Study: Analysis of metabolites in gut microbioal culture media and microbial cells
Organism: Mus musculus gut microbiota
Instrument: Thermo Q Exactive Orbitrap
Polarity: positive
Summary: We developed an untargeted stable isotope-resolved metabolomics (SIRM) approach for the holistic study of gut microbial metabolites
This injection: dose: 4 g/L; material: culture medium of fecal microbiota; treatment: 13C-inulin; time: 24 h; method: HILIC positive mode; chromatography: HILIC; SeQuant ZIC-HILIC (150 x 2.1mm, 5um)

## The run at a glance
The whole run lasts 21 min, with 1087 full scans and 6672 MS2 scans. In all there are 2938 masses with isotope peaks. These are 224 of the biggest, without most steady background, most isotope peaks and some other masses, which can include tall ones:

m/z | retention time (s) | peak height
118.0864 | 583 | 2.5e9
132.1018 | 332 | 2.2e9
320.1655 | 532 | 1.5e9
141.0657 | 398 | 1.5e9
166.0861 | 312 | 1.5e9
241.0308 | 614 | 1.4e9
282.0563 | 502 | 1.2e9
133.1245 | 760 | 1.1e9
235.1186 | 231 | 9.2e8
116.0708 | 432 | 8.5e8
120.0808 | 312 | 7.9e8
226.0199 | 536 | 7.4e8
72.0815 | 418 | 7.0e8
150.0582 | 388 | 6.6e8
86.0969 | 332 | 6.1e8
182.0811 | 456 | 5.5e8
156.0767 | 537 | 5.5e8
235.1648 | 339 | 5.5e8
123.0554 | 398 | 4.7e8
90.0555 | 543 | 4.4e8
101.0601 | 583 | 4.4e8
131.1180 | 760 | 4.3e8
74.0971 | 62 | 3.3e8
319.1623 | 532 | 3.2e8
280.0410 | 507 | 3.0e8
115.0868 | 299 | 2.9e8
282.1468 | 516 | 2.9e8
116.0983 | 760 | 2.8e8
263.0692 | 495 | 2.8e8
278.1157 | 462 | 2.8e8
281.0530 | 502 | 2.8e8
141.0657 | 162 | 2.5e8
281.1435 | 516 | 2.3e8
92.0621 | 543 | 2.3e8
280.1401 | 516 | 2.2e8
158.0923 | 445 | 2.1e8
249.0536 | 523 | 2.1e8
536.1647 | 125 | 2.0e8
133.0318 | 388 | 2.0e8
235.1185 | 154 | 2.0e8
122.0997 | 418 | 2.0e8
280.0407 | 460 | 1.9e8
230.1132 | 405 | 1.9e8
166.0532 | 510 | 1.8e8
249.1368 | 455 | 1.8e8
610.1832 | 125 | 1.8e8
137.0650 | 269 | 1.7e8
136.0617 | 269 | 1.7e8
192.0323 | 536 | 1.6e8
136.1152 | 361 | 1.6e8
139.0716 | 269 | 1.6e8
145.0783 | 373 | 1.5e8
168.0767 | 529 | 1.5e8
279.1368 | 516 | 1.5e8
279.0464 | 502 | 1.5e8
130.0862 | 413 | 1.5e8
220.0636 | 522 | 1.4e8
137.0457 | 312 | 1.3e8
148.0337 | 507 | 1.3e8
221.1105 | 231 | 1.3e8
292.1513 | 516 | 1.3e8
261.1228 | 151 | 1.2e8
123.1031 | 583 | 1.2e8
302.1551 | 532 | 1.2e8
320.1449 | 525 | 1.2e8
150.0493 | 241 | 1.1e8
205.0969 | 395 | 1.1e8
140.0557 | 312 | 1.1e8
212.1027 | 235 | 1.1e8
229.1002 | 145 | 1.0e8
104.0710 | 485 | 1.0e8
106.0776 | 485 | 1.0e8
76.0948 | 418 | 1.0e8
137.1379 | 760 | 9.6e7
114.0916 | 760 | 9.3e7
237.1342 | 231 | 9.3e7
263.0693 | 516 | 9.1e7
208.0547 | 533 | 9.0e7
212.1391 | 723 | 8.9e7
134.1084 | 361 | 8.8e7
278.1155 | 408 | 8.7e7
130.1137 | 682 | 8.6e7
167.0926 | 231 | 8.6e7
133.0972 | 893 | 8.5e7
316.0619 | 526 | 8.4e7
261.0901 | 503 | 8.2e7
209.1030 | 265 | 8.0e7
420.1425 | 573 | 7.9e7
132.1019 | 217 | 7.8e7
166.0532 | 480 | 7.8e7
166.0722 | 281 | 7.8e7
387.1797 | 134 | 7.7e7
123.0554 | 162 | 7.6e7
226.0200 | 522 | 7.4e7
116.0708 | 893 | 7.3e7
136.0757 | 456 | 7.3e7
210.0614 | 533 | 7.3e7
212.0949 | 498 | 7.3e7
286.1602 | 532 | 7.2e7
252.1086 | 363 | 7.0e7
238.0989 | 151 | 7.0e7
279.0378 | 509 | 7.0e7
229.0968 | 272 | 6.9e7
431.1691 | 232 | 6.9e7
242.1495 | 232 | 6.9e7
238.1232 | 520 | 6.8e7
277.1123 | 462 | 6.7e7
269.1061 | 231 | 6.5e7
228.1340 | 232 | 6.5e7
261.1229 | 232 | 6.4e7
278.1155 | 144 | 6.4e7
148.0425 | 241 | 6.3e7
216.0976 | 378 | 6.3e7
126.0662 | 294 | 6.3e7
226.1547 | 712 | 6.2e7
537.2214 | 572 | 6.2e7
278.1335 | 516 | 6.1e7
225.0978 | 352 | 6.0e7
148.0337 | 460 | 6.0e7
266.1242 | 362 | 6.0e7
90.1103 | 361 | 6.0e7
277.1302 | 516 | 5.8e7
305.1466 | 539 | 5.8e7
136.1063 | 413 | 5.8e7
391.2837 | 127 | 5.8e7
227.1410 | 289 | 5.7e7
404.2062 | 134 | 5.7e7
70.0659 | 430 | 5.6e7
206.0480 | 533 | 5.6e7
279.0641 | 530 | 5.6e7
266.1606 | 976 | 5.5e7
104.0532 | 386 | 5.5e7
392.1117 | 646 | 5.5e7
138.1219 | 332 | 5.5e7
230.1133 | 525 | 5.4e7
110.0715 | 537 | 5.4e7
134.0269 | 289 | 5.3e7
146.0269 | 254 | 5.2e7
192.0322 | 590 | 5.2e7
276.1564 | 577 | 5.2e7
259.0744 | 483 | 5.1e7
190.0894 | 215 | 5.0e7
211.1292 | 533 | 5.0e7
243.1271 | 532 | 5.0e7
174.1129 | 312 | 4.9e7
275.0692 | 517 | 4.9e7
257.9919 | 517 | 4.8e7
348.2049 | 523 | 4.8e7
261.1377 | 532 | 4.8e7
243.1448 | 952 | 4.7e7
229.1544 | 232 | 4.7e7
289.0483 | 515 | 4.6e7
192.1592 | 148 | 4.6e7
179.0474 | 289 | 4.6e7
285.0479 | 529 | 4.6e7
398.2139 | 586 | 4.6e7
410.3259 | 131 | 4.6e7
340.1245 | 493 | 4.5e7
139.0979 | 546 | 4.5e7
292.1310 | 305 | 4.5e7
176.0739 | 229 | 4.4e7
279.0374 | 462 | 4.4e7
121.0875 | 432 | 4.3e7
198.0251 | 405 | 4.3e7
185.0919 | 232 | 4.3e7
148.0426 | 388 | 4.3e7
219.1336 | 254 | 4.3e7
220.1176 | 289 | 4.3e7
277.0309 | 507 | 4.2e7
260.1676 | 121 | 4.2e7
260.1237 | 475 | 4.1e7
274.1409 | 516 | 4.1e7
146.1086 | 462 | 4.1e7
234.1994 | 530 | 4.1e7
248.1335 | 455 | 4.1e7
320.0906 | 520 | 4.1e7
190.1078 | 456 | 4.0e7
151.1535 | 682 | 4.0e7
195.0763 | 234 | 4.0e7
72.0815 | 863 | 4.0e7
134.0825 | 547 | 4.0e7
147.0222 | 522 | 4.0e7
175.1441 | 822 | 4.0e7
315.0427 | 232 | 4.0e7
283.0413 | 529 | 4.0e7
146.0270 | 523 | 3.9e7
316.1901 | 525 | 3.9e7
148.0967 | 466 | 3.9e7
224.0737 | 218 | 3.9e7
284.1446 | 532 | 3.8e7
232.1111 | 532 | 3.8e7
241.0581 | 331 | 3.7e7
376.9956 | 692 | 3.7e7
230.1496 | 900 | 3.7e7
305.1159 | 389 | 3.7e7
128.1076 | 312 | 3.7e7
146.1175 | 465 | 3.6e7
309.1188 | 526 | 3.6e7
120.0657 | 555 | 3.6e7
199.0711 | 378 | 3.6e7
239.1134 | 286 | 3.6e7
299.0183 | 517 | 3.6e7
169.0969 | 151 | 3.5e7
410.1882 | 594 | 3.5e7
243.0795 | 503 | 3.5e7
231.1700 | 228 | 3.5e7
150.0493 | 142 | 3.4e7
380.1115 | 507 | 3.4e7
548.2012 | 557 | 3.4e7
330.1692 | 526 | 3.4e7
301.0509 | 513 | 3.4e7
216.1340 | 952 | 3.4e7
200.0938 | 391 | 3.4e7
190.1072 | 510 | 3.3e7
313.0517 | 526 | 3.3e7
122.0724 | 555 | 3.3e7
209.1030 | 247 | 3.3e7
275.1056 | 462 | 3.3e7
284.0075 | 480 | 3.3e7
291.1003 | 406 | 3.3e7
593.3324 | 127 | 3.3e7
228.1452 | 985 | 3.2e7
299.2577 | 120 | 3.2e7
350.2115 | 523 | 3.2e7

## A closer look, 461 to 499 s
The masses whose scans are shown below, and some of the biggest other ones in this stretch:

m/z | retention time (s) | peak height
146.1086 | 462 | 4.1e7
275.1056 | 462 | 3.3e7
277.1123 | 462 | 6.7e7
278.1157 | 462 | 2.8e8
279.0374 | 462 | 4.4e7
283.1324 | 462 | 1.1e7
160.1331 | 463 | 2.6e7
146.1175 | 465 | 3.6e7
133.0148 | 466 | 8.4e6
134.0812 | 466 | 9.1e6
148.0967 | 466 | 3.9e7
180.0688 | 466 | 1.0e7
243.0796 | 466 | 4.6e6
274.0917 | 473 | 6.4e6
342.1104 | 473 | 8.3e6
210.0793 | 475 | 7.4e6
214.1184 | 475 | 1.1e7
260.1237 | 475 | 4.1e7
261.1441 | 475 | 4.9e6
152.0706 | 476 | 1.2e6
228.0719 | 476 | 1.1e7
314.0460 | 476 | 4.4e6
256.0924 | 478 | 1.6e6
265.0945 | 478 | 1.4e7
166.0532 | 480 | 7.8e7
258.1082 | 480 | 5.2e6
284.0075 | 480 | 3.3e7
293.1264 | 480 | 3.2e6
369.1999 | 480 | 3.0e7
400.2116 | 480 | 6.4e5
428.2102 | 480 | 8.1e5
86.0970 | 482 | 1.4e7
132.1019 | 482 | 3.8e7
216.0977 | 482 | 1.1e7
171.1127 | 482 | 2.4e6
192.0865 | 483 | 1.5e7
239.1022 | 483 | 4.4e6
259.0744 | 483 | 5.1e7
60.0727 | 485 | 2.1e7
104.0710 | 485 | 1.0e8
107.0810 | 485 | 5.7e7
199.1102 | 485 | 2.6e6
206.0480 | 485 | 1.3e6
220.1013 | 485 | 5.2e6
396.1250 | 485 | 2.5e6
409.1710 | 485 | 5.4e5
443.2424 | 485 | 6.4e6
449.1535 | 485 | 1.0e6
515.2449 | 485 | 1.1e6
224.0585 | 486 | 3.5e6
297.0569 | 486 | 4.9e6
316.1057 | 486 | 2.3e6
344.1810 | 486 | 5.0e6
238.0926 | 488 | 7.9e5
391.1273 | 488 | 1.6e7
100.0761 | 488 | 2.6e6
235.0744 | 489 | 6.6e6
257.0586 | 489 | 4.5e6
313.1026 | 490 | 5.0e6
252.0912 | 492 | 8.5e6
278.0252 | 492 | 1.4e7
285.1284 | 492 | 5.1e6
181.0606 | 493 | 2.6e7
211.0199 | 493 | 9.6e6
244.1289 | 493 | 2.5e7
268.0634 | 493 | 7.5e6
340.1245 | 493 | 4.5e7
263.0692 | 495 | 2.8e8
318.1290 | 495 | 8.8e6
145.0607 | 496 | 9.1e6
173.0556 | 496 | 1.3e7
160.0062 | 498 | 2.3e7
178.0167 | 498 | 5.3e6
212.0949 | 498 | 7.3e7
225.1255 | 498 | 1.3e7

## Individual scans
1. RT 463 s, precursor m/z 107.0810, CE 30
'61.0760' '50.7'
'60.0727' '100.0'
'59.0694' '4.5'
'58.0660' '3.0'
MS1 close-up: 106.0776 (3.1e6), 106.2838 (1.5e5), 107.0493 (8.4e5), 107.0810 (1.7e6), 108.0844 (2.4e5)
Losses from the precursor: CH2O2 to 61.0760. By mass alone: 61.0760 C2H9N2+. Formula: undetermined. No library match.

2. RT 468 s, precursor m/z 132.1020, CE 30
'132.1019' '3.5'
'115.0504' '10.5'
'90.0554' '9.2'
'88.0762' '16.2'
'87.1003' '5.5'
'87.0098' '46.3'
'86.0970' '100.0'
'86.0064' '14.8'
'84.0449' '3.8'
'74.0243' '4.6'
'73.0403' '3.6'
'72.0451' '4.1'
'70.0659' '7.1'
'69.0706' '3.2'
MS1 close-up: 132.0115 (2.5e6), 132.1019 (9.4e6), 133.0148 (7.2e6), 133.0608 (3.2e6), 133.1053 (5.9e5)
Ion C6H14NO2+, likely [M+H]+ of C6H13NO2; structure open. (p = 0.77). Class: Carboxylic acids and derivatives.
Chance of each structure for C6H13NO2 [M+H]+:
- Isoleucine, CCC(C)C(N)C(=O)O 8%
- Leucine, CC(C)CC(N)C(=O)O 4%
- none of these 88%
Assigned peaks:
- 132.1019 C6H14NO2+ (precursor)
- 90.0554 C3H8NO2+ (C3H6 lost)
- 88.0762 C4H10NO+ (C2H4O lost)
- 86.0970 C5H12N+ (CH2O2 lost)
- 74.0243 C2H4NO2+ (C4H10 lost)
- 72.0451 C3H6NO+ (C3H8O lost)
- 70.0659 C4H8N+ (C2H6O2 lost)

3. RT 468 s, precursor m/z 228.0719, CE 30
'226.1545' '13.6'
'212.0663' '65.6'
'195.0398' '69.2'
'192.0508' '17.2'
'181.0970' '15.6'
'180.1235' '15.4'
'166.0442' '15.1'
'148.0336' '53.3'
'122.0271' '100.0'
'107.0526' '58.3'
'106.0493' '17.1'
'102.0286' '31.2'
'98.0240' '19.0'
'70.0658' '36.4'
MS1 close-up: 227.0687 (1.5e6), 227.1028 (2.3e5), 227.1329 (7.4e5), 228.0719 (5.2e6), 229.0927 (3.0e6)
Losses from the precursor: 2 H2O to 192.0508. By mass alone: 106.0493 C3H8NO3+. Formula: undetermined. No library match.

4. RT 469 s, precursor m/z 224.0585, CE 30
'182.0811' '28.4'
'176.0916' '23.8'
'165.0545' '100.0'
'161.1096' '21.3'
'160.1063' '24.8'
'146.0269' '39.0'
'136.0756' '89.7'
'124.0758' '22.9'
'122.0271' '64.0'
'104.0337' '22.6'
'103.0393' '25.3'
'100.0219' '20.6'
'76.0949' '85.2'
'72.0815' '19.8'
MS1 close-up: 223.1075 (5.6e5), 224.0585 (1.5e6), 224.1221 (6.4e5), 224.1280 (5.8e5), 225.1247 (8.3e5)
Best ion formula, uncertain: C7H14NO5S+. This ion alone may not settle the call. Some main peaks are unassigned, so the spectrum may be mixed.

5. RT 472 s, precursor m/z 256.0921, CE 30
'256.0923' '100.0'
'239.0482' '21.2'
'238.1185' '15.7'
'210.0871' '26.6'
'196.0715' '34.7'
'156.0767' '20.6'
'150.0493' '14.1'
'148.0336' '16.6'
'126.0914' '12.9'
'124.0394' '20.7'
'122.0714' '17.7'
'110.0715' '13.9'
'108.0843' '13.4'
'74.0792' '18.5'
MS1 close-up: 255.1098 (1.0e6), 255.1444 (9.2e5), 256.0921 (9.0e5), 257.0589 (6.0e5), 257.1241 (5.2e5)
Losses from the precursor: CH2O2 to 210.0871, C2H4O2 to 196.0715. By mass alone: 156.0767 C6H10N3O2+, 122.0714 C6H8N3+. Formula: undetermined. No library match.

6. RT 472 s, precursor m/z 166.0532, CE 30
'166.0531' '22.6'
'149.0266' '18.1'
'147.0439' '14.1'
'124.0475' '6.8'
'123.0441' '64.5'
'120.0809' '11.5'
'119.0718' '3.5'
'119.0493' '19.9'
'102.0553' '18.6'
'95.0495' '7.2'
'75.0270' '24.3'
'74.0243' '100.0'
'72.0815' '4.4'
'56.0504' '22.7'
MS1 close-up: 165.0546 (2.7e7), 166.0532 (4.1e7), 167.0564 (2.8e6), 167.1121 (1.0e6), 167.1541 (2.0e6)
[M+H]+ of C5H11NO3S, probably Methionine sulfoxide, C[S+]([O-])CCC(N)C(=O)O. (p = 0.76).
Chance of each structure for C5H11NO3S [M+H]+:
- Methionine sulfoxide, C[S+]([O-])CCC(N)C(=O)O 76%
- none of these 24%
Assigned peaks:
- 166.0531 C5H12NO3S+ (precursor)
- 149.0266 C5H9O3S+ (NH3 lost)
- 102.0553 C4H8NO2+ (piece *CCC(N)C(=O)O)
- 74.0243 C2H4NO2+ (C3H8OS lost)
- 72.0815 C4H10N+ (CH2O3S lost)
- 56.0504 C3H6N+ (C2H6O3S lost)

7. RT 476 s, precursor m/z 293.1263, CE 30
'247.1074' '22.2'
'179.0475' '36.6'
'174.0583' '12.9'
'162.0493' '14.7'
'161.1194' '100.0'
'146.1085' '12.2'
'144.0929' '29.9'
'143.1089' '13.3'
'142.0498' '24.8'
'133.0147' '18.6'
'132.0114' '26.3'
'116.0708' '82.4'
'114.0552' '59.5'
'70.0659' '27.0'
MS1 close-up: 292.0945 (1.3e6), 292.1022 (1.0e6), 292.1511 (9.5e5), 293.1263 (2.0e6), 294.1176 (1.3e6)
By mass alone: 142.0498 C6H8NO3+, 116.0708 C5H10NO2+, 114.0552 C5H8NO2+, 70.0659 C4H8N+. Formula: undetermined. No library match.

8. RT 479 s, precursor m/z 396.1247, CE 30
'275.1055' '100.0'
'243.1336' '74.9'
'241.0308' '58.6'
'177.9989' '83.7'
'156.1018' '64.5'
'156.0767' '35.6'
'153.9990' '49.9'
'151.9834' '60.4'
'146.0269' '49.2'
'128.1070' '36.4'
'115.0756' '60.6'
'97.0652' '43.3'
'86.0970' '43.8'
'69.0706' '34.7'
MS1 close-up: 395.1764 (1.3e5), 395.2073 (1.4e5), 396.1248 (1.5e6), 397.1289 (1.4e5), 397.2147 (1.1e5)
By mass alone: 156.0767 C6H10N3O2+, 115.0756 C6H11O2+, 97.0652 C6H9O+, 86.0970 C5H12N+, 69.0706 C5H9+. Ranked ion formulas (unconfirmed): C14H26N3O6S2+ 0.10. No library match.

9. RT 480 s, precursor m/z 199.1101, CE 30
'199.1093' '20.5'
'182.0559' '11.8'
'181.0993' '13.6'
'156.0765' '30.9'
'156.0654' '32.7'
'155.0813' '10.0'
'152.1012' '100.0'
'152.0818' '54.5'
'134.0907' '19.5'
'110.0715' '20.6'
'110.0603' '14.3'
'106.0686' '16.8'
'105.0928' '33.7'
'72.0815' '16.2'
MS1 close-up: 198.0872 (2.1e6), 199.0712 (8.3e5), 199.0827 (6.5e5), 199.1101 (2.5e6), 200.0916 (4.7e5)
Losses from the precursor: H2O to 181.0993. By mass alone: 72.0815 C4H10N+. Formula: undetermined. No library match.

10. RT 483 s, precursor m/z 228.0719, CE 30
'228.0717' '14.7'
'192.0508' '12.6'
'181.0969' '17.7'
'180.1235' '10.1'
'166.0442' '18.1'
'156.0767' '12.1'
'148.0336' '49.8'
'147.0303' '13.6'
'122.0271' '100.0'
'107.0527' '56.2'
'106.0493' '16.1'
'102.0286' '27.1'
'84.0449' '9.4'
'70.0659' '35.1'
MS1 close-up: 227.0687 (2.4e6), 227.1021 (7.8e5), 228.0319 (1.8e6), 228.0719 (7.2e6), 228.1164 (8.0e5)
Losses from the precursor: 2 H2O to 192.0508. By mass alone: 156.0767 C6H10N3O2+, 106.0493 C3H8NO3+. Formula: undetermined. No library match.

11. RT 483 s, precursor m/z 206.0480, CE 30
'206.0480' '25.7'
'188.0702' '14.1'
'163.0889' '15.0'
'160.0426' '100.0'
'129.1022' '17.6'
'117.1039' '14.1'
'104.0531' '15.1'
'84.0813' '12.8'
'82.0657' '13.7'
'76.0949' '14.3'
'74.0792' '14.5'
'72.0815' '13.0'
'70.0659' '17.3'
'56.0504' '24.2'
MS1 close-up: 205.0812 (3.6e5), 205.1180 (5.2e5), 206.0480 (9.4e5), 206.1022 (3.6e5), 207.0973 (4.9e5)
Ion C7H12NO4S+, likely [M+H]+ of C7H11NO4S; structure open. (p = 0.79).
Chance of each structure for C7H11NO4S [M+H]+:
- Telmesteine, CCOC(=O)N1CSCC1C(=O)O 26%
- 1,4-thiazepane-3,5-dicarboxylic acid, O=C(O)C1CCSCC(C(=O)O)N1 10%
- none of these 64%
Assigned peaks:
- 206.0480 C7H12NO4S+ (precursor)
- 160.0426 C6H10NO2S+ (CH2O2 lost)
- 104.0531 C4H10NS+ (C3H2O4 lost)
- 84.0813 C5H10N+ (C2H2O4S lost)
- 82.0657 C5H8N+ (C2H4O4S lost)
- 72.0815 C4H10N+ (C3H2O4S lost)
- 70.0659 C4H8N+ (C3H4O4S lost)
- 56.0504 C3H6N+ (C4H6O4S lost)

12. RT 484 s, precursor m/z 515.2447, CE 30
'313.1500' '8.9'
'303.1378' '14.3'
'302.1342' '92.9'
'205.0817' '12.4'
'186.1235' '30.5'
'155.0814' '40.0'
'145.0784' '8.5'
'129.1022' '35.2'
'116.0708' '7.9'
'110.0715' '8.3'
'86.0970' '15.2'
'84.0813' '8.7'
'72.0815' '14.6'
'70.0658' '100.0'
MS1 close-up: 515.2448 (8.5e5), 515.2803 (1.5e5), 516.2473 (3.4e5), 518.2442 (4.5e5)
By mass alone: 116.0708 C5H10NO2+, 110.0715 C5H8N3+, 86.0970 C5H12N+, 84.0813 C5H10N+, 72.0815 C4H10N+, 70.0658 C4H8N+. Formula: undetermined. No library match.

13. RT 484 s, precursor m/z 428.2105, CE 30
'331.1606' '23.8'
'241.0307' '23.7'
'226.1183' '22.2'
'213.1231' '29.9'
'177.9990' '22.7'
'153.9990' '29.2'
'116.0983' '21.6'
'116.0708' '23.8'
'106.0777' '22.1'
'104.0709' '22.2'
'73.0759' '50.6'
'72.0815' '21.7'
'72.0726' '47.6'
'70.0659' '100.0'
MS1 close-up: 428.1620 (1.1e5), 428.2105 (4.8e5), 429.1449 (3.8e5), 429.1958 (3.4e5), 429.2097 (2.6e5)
By mass alone: 116.0708 C5H10NO2+, 104.0709 C4H10NO2+, 73.0759 C3H9N2+, 72.0815 C4H10N+, 70.0659 C4H8N+. Formula: undetermined. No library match.

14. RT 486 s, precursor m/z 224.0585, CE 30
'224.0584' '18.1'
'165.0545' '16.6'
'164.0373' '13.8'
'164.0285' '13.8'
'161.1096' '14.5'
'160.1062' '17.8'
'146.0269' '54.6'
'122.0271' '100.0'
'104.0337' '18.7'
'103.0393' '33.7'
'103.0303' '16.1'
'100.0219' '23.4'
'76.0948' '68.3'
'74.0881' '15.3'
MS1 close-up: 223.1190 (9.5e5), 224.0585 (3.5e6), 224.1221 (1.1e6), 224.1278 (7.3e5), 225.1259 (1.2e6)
Best ion formula, uncertain: C7H14NO5S+. This ion alone may not settle the call. (p = 0.85).
Assigned peaks:
- 224.0584 C7H14NO5S+ (precursor)
- 164.0373 C5H10NO3S+ (C2H4O2 lost)
- 146.0269 C5H8NO2S+ (C2H6O3 lost)
- 122.0271 C3H8NO2S+ (C4H6O3 lost)
- 104.0337 C3H6NO3+ (C4H8O2S lost)
- 103.0393 C4H7O3+ (C3H7NO2S lost)
- 100.0219 C4H6NS+ (C3H8O5 lost)

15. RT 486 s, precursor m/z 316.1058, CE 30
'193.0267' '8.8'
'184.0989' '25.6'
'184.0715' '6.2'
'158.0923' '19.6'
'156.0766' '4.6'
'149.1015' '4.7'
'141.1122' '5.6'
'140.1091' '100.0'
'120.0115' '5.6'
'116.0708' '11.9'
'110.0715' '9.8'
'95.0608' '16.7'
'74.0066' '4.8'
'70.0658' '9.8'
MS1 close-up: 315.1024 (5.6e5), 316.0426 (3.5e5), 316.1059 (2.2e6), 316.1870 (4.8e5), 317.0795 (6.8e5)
By mass alone: 158.0923 C6H12N3O2+, 116.0708 C5H10NO2+, 110.0715 C5H8N3+, 95.0608 C5H7N2+, 70.0658 C4H8N+. Formula: undetermined. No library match.

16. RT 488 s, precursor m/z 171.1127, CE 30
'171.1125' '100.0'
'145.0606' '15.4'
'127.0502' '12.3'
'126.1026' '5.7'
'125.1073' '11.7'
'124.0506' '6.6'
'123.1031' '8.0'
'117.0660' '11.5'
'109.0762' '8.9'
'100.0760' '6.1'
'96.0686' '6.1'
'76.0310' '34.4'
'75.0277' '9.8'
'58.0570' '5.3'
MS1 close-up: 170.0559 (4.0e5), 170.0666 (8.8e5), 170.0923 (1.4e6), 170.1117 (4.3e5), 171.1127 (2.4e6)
Ion C8H15N2O2+, likely [M+H]+ of C8H14N2O2; structure open. (p = 0.77).
Assigned peaks:
- 171.1125 C8H15N2O2+ (precursor)
- 127.0502 C5H7N2O2+ (C3H8 lost)
- 125.1073 C7H13N2+ (CH2O2 lost)
- 117.0660 C4H9N2O2+ (C4H6 lost)
- 109.0762 C6H9N2+ (C2H6O2 lost)
- 100.0760 C5H10NO+ (C3H5NO lost)
- 76.0310 C6H4+•

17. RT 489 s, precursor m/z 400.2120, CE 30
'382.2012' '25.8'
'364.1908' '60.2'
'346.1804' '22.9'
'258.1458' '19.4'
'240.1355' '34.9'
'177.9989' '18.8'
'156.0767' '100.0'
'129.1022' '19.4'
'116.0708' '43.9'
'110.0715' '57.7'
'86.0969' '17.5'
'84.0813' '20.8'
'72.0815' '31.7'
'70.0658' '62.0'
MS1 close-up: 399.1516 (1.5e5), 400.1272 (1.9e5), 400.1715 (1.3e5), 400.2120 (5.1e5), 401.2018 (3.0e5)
Losses from the precursor: H2O to 382.2012, 2 H2O to 364.1908, 3 H2O to 346.1804. By mass alone: 156.0767 C6H10N3O2+, 116.0708 C5H10NO2+, 86.0969 C5H12N+, 84.0813 C5H10N+, 72.0815 C4H10N+, 70.0658 C4H8N+. Formula: undetermined. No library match.

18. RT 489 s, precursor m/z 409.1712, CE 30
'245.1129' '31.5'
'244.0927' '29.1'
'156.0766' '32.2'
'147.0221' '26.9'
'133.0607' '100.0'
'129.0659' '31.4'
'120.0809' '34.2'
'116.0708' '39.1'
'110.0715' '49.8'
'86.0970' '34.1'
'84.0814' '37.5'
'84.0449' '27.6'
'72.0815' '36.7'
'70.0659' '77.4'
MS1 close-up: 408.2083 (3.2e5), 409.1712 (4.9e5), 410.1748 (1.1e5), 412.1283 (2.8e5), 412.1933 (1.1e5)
By mass alone: 156.0766 C6H10N3O2+, 129.0659 C5H9N2O2+, 120.0809 C8H10N+, 116.0708 C5H10NO2+, 86.0970 C5H12N+, 84.0814 C5H10N+, 84.0449 C4H6NO+, 72.0815 C4H10N+, 70.0659 C4H8N+. Formula: undetermined. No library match.

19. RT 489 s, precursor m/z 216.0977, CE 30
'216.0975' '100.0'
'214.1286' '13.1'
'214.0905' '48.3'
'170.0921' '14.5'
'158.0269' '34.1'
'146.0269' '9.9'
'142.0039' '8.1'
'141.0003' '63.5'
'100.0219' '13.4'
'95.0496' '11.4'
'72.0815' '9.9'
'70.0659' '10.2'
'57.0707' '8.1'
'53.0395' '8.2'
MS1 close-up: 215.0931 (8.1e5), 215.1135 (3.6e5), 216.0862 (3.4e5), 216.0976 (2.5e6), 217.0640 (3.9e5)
Composition C8H14N3O4+; not identified further. This ion alone may not settle the call. Some main peaks are unassigned, so the spectrum may be mixed.

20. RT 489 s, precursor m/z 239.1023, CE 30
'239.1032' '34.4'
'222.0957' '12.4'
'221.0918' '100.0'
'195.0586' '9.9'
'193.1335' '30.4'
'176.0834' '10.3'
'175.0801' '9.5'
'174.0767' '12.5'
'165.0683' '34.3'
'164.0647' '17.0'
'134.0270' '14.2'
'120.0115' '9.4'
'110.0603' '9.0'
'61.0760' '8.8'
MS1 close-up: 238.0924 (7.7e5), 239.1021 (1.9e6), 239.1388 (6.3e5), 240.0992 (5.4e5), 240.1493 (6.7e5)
Best ion formula, uncertain: C11H15N2O4+.

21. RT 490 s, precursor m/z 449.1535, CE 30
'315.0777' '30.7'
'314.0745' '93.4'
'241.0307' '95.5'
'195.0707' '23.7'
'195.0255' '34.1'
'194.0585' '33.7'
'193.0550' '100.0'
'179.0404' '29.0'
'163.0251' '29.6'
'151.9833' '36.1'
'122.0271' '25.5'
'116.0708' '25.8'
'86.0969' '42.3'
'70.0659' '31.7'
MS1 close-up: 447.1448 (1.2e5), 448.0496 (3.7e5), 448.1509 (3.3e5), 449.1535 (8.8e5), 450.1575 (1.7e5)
By mass alone: 116.0708 C5H10NO2+, 86.0969 C5H12N+, 70.0659 C4H8N+. Formula: undetermined. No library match.

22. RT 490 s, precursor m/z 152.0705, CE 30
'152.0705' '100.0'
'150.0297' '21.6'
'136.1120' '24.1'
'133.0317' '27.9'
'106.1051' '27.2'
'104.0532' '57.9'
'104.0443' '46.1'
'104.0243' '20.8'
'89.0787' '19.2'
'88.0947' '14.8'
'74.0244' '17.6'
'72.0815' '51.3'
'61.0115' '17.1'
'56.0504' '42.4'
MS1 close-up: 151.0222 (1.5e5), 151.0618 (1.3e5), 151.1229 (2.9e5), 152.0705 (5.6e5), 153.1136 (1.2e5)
Composition C8H10NO2+; not identified further.

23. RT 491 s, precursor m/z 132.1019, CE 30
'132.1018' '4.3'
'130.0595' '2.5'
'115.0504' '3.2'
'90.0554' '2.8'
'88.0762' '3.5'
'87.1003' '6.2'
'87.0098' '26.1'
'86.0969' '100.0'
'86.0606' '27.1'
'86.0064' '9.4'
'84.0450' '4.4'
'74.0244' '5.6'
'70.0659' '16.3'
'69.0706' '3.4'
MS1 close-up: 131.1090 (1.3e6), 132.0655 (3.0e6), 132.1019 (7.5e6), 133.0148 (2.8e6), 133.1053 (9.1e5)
Ion C6H14NO2+, likely [M+H]+ of C6H13NO2; structure open. (p = 0.86).
Chance of each structure for C6H13NO2 [M+H]+:
- Isoleucine, CCC(C)C(N)C(=O)O 10%
- Leucine, CC(C)CC(N)C(=O)O 7%
- 2-(propylamino)propanoic acid, CCCNC(C)C(=O)O 6%
- none of these 77%
Assigned peaks:
- 132.1018 C6H14NO2+ (precursor)
- 86.0969 C5H12N+ (CH2O2 lost)
- 86.0606 C4H8NO+ (C2H6O lost)
- 84.0450 C4H6NO+
- 74.0244 C2H4NO2+ (C4H10 lost)
- 70.0659 C4H8N+ (C2H6O2 lost)

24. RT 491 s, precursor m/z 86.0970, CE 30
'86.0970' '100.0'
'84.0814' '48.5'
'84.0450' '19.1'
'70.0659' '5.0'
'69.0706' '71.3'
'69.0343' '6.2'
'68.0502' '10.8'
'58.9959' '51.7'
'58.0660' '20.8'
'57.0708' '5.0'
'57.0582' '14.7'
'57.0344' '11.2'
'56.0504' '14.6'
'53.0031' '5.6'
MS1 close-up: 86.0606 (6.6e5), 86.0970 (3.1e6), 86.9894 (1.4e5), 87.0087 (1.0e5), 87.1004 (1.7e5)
Ion C5H12N+, likely [M+H]+ of C5H11N; structure open.

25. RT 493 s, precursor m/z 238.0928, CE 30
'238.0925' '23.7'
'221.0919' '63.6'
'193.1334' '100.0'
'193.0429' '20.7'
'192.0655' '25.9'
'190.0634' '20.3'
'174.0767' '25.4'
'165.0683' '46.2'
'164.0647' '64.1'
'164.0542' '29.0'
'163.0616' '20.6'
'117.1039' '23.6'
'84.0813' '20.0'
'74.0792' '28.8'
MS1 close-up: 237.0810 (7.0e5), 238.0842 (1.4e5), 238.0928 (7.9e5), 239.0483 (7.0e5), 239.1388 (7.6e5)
Losses from the precursor: CH2O2 + H2O to 174.0767, C2H5NO2 to 163.0616. Formula: undetermined. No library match.

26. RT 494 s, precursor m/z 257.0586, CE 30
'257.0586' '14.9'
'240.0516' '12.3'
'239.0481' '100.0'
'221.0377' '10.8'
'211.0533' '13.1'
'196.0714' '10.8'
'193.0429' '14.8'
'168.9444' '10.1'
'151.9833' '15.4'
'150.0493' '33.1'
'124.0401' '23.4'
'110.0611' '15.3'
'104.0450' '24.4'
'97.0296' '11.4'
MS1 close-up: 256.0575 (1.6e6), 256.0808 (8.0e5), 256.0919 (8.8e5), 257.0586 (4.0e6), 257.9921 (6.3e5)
Losses from the precursor: H2O to 239.0481, 2 H2O to 221.0377, CH2O2 to 211.0533, CH2O2 + H2O to 193.0429. By mass alone: 124.0401 C6H6NO2+, 110.0611 C6H8NO+. Ranked ion formulas (unconfirmed): C10H13N2O4S+ 0.48. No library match.

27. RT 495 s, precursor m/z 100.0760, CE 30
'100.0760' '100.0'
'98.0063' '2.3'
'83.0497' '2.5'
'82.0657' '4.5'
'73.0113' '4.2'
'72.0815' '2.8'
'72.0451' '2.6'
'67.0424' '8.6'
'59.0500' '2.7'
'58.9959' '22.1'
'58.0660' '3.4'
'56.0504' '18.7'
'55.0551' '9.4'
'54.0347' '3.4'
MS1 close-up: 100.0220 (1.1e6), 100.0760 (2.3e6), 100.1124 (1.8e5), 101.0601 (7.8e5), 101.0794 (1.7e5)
Ion C5H10NO+, likely [M+H]+ of C5H9NO; structure open. (p = 0.75).
Chance of each structure for C5H11NO2 [M+H-H2O]+:
- 5-aminopentanoate, NCCCCC(=O)O 11%
- none of these 89%
Assigned peaks:
- 100.0760 C5H10NO+ (precursor)
- 83.0497 C5H7O+ (NH3 lost)
- 82.0657 C5H8N+ (H2O lost)
- 72.0815 C4H10N+ (CO lost)
- 72.0451 C3H6NO+ (C2H4 lost)
- 59.0500 C3H7O+ (C2H3N lost)
- 58.0660 C3H8N+ (C2H2O lost)
- 56.0504 C3H6N+ (C2H4O lost)
- 55.0551 C4H7+ (CH3NO lost)
- 54.0347 C3H4N+ (C2H6O lost)

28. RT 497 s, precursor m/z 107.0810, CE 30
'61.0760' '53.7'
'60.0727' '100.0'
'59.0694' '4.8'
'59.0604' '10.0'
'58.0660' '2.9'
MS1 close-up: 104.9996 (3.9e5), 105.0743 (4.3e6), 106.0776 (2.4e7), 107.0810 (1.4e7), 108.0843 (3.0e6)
Losses from the precursor: CH2O2 to 61.0760. By mass alone: 61.0760 C2H9N2+, 59.0604 C2H7N2+. Formula: undetermined. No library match.

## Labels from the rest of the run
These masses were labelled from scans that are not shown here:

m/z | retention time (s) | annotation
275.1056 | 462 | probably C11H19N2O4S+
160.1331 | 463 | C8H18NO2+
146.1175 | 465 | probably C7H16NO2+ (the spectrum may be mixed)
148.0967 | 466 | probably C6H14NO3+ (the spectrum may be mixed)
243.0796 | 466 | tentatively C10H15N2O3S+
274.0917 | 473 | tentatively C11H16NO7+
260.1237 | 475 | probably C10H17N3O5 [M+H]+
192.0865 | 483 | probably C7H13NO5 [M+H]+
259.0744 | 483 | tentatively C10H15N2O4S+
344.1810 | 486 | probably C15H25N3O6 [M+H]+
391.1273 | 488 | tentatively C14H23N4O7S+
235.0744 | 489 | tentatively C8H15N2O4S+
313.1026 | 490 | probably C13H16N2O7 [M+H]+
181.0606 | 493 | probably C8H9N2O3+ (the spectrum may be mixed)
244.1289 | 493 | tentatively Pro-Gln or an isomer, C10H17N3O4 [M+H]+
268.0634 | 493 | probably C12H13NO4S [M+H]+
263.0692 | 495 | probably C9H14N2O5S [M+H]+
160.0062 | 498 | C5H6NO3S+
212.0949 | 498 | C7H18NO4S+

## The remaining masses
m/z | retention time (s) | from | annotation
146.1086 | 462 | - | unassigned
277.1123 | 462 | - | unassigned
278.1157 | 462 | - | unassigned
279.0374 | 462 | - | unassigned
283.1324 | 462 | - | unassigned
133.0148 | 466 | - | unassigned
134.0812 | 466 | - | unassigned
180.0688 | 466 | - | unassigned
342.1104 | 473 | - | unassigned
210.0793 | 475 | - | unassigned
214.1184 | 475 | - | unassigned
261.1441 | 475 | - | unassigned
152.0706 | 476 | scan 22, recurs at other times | probably C8H10NO2+ (perhaps background, or a peak's tail)
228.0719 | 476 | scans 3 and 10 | unassigned
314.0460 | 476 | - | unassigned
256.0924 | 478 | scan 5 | unassigned
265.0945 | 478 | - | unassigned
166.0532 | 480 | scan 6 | likely Methionine sulfoxide, C5H11NO3S [M+H]+
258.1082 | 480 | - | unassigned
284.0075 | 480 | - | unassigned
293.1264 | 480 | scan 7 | unassigned
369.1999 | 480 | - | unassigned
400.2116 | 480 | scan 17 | unassigned
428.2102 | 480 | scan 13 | unassigned
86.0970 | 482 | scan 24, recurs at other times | probably C5H11N [M+H]+ (perhaps background, or a peak's tail)
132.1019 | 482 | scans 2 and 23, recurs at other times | probably C6H13NO2 [M+H]+ (perhaps background, or a peak's tail)
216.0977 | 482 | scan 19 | probably C8H14N3O4+ (the spectrum may be mixed)
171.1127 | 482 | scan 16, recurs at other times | probably C8H14N2O2 [M+H]+ (perhaps background, or a peak's tail)
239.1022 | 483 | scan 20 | tentatively C11H15N2O4+
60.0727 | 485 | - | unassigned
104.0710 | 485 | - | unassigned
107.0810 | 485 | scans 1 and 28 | unassigned
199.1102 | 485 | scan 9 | unassigned
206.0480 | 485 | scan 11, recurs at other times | probably C7H11NO4S [M+H]+ (perhaps background, or a peak's tail)
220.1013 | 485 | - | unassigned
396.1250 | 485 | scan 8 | unassigned
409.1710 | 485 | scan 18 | unassigned
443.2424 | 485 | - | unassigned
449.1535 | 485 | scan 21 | unassigned
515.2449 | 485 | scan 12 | unassigned
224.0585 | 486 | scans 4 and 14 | tentatively C7H14NO5S+ (the spectrum may be mixed)
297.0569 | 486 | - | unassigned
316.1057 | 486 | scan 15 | unassigned
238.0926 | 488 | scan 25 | unassigned
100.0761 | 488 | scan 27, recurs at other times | probably C5H9NO [M+H]+ (perhaps background, or a peak's tail)
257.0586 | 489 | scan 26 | unassigned
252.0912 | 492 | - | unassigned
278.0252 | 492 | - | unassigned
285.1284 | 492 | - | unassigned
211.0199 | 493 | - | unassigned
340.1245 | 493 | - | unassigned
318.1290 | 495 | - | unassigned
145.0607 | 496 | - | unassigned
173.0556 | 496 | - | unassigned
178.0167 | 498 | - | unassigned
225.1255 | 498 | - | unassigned